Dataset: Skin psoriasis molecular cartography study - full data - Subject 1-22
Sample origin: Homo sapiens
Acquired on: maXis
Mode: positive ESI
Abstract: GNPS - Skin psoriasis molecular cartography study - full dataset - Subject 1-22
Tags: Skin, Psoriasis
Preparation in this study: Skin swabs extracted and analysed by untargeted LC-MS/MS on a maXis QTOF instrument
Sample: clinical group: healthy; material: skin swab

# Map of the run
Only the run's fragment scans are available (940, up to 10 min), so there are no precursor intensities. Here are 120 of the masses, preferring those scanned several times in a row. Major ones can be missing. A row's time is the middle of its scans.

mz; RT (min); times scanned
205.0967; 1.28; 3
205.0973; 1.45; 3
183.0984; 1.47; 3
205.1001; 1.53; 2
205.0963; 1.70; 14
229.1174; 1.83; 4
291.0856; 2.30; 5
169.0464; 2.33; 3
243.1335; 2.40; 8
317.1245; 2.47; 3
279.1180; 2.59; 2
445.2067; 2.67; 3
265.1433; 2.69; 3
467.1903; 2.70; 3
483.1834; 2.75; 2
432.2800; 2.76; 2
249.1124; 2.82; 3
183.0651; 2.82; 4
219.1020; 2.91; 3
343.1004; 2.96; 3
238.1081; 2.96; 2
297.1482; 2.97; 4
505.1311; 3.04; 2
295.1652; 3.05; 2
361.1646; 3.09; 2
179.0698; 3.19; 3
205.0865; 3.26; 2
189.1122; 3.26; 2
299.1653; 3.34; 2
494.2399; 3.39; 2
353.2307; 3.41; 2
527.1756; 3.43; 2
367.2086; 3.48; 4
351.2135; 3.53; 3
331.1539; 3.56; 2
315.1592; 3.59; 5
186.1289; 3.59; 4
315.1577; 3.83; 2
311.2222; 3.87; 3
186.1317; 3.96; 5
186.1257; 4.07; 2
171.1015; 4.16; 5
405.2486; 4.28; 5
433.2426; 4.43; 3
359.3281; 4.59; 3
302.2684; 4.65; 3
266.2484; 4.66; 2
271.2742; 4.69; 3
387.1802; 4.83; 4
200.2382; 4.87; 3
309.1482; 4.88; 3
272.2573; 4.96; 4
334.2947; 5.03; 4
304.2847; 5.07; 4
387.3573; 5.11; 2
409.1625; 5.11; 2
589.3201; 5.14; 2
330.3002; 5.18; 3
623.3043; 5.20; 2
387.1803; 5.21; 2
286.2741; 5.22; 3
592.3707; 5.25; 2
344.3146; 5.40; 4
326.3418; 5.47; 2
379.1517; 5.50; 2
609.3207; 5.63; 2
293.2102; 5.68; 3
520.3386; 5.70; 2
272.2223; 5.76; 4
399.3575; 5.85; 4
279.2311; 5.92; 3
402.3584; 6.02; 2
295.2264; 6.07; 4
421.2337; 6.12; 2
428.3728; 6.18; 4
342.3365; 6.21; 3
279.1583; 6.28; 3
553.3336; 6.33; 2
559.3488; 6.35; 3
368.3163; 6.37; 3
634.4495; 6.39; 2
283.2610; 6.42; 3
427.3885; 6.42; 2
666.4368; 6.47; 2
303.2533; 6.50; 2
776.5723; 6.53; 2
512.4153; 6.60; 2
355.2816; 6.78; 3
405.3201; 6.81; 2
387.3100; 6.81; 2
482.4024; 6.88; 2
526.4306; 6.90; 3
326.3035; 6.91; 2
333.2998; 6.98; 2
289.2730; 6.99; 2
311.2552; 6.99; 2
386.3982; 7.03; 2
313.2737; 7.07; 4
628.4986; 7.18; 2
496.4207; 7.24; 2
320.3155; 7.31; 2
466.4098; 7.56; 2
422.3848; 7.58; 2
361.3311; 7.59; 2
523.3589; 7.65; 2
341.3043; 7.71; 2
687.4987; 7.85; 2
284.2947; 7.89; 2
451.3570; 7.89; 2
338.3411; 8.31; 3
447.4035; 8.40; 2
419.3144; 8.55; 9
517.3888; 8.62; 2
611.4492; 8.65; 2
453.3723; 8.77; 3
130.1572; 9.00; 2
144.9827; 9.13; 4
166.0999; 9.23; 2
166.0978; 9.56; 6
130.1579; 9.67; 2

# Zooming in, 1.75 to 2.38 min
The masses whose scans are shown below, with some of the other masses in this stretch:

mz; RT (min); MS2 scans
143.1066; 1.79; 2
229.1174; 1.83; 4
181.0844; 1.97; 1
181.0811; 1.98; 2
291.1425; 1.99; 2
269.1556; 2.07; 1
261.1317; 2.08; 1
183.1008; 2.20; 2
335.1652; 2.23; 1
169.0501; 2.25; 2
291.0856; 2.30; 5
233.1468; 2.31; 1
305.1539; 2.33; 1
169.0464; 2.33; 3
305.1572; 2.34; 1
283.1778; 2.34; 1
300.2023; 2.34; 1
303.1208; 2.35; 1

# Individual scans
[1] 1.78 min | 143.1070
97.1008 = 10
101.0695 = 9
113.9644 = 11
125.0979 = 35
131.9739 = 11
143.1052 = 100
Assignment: Ion C8H15O2+, likely [M+H]+ of C8H14O2; structure open.

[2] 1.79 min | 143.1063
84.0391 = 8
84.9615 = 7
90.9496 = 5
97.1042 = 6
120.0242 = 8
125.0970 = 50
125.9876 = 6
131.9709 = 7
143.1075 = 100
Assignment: Ion C8H15O2+, likely [M+H]+ of C8H14O2; structure open. This scan alone may not settle the call.
Peaks:
  143.1075 precursor
  125.0970 C8H13O+ (H2O lost)
Chance of each structure for C8H14O2 [M+H]+:
  CCCC1CCCC(=O)O1 (0.26)
  3-methyl-4-(2-methylpropyl)oxetan-2-one, CC(C)CC1OC(=O)C1C (0.04)
  3,3,5-trimethyloxan-2-one, CC1COC(=O)C(C)(C)C1 (0.03)
  gamma-Octanolactone, CCCCC1CCC(=O)O1 (0.03)
  none of these (0.64)

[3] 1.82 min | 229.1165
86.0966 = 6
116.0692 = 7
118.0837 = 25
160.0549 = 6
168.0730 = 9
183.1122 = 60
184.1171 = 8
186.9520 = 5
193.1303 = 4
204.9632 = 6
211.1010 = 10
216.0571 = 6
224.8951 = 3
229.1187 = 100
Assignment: Ion C10H17N2O4+, likely [M+H]+ of C10H16N2O4; structure open. Class: Carboxylic acids and derivatives. This scan alone may not settle the call.
Peaks:
  229.1187 precursor
  183.1122 C9H15N2O2+ (CH2O2 lost)
  86.0966 C5H12N+
Chance of each structure for C10H16N2O4 [M+H]+:
  Pyroglutamylvaline, CC(C)C(NC(=O)C1CCC(=O)N1)C(=O)O (0.26)
  3-(3,6-dioxo-5-propan-2-ylpiperazin-2-yl)propanoic acid, CC(C)C1NC(=O)C(CCC(=O)O)NC1=O (0.09)
  none of these (0.65)

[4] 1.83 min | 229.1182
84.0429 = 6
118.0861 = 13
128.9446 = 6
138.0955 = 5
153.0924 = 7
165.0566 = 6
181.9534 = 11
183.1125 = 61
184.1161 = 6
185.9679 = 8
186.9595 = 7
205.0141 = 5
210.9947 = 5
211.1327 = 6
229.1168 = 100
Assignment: Tentatively Pyroglutamylvaline, CC(C)C(NC(=O)C1CCC(=O)N1)C(=O)O or a related isomer (C10H16N2O4, [M+H]+). Class: Carboxylic acids and derivatives.
Peaks:
  229.1168 precursor
  183.1125 C9H15N2O2+ (CH2O2 lost)
  118.0861 C5H12NO2+

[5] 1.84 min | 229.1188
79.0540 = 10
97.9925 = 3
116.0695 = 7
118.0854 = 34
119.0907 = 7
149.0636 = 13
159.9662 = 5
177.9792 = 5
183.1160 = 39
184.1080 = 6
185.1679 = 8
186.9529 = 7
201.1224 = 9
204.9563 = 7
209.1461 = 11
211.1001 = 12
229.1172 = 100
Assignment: Composition C10H17N2O4+; not identified further. This scan alone may not settle the call.

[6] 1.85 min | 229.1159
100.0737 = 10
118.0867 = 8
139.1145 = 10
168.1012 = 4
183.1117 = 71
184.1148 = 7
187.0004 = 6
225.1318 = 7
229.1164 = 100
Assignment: Losses from the precursor: C5H7NO3 to 100.0737. Small ions: 118.0867 C5H12NO2+. No formula scored well. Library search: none.

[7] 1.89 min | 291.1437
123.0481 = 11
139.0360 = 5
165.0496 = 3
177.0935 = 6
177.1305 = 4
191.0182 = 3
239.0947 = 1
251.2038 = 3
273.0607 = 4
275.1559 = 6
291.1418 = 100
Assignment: Ion formula probably C13H23O7+. This spectrum alone may not be enough to confirm it.

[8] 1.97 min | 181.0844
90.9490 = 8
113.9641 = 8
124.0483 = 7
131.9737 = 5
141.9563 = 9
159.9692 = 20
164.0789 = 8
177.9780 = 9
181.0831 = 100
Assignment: Reads as inorganic or metal-containing ion. This scan alone may not settle the call.

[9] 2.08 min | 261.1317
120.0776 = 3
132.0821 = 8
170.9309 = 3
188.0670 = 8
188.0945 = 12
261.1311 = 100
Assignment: Ion formula probably C11H18N4NaO2+.
Peaks:
  261.1311 precursor
  188.0945 C11H12N2O+•
  188.0670 C9H11NNaO2+ (C2H7N3 lost)

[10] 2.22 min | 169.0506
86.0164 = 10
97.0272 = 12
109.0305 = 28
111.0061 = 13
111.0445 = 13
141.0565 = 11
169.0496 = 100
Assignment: Composition C8H9O4+; not identified further. This scan alone may not settle the call.

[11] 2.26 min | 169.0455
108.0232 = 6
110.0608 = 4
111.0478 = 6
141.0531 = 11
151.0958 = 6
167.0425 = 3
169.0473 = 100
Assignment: Ion formula probably C6H10NaO4+. This scan alone may not settle the call.

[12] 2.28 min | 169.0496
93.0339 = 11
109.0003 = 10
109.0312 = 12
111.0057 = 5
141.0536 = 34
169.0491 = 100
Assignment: Ion C8H9O4+, likely [M+H]+ of C8H8O4; structure open.
Peaks:
  169.0491 precursor
  141.0536 C7H9O3+ (CO lost)
  93.0339 C6H5O+ (C2H4O3 lost)
Chance of each structure for C8H8O4 [M+H]+:
  3-hydroxy-4-methoxy-6-oxocyclohexa-2,4-diene-1-carbaldehyde, COC1=CC(=O)C(C=O)C=C1O (0.37)
  3-ethenyl-1,3,3a,6a-tetrahydrofuro[3,4-c]furan-4,6-dione, C=CC1OCC2C(=O)OC(=O)C12 (0.05)
  none of these (0.58)

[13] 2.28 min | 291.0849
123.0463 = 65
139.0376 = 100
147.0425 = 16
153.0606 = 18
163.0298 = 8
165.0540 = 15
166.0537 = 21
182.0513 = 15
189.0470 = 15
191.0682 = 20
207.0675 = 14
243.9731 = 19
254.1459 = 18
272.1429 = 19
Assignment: Tentatively epicatechin, Oc1cc(O)c2c(c1)OC(c1ccc(O)c(O)c1)C(O)C2 or a related isomer (C15H14O6, [M+H]+). Some main peaks are unassigned, so the spectrum may be mixed.

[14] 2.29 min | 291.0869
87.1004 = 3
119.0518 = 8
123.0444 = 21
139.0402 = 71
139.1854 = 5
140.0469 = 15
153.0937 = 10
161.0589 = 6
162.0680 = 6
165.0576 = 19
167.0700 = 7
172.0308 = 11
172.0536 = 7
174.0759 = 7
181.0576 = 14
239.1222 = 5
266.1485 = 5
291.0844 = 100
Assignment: Ion C15H15O6+, likely [M+H]+ of C15H14O6; structure open.

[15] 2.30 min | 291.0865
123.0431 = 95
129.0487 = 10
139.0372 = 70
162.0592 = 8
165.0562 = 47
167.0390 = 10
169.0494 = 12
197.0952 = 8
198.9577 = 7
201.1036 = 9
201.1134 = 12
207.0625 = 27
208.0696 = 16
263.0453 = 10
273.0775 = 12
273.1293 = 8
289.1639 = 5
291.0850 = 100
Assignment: Composition C15H15O6+; not identified further. This scan alone may not settle the call.

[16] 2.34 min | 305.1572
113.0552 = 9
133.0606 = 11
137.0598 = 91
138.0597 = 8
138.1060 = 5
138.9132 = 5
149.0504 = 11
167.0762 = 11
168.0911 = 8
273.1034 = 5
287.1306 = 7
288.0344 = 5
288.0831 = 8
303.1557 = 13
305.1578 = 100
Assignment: Tentatively Hexaethylene glycol, OCCOCCOCCOCCOCCOCCO or a related isomer (C12H26O7, [M+Na]+). This ion alone may not settle the call.
Peaks:
  137.0598 C8H9O2+

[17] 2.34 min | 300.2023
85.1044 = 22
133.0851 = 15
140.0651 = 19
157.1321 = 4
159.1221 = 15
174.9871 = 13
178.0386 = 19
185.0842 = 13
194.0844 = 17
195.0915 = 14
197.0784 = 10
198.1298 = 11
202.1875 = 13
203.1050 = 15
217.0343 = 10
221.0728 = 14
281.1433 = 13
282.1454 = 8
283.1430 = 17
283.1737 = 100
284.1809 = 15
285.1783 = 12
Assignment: Elutes with scan 16, and the two masses fit one molecule, C12H26O7, as [M+Na]+ there and [M+NH4]+ here. The ion is then C12H30NO7+.

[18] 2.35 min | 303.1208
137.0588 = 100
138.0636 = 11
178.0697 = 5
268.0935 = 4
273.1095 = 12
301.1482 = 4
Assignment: Ion C17H19O5+, likely [M+H]+ of C17H18O5; structure open. This scan alone may not settle the call.
Peaks:
  137.0588 C8H9O2+
Chance of each structure for C17H18O5 [M+H]+:
  1,3-bis(4-hydroxy-2-methoxyphenyl)propan-1-one, COc1cc(O)ccc1CCC(=O)c1ccc(O)cc1OC (0.10)
  1,3-bis(2-hydroxy-4-methoxyphenyl)propan-1-one, COc1ccc(CCC(=O)c2ccc(OC)cc2O)c(O)c1 (0.03)
  COc1ccc(CCC(=O)c2c(O)cc(C)cc2O)cc1O (0.03)
  none of these (0.84)

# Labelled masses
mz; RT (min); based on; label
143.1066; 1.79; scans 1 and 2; probably C8H14O2 [M+H]+
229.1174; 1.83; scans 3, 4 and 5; tentatively Pyroglutamylvaline or an isomer, C10H16N2O4 [M+H]+
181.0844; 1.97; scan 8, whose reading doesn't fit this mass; not assigned
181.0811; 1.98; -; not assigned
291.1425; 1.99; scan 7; tentatively C13H23O7+
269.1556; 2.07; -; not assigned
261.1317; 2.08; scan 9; tentatively C11H18N4NaO2+
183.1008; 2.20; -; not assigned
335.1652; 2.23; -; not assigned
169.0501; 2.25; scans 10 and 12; probably C8H8O4 [M+H]+
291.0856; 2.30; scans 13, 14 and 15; tentatively epicatechin or an isomer, C15H14O6 [M+H]+ (the spectrum may be mixed)
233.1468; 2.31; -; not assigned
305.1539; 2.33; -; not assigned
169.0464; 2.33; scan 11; tentatively C6H10NaO4+
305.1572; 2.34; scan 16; tentatively Hexaethylene glycol or an isomer, C12H26O7 [M+Na]+, usually a lab contaminant
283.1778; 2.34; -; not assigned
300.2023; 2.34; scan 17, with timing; probably [M+NH4]+ of the molecule that gives 305.1572 (tentatively Hexaethylene glycol or an isomer), usually a lab contaminant
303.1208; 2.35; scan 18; probably C17H18O5 [M+H]+

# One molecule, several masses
- At 2.34 min, 2 masses probably come from one molecule, tentatively Hexaethylene glycol or an isomer (C12H26O7), usually a lab contaminant: 305.1572 [M+Na]+ and 300.2023 [M+NH4]+.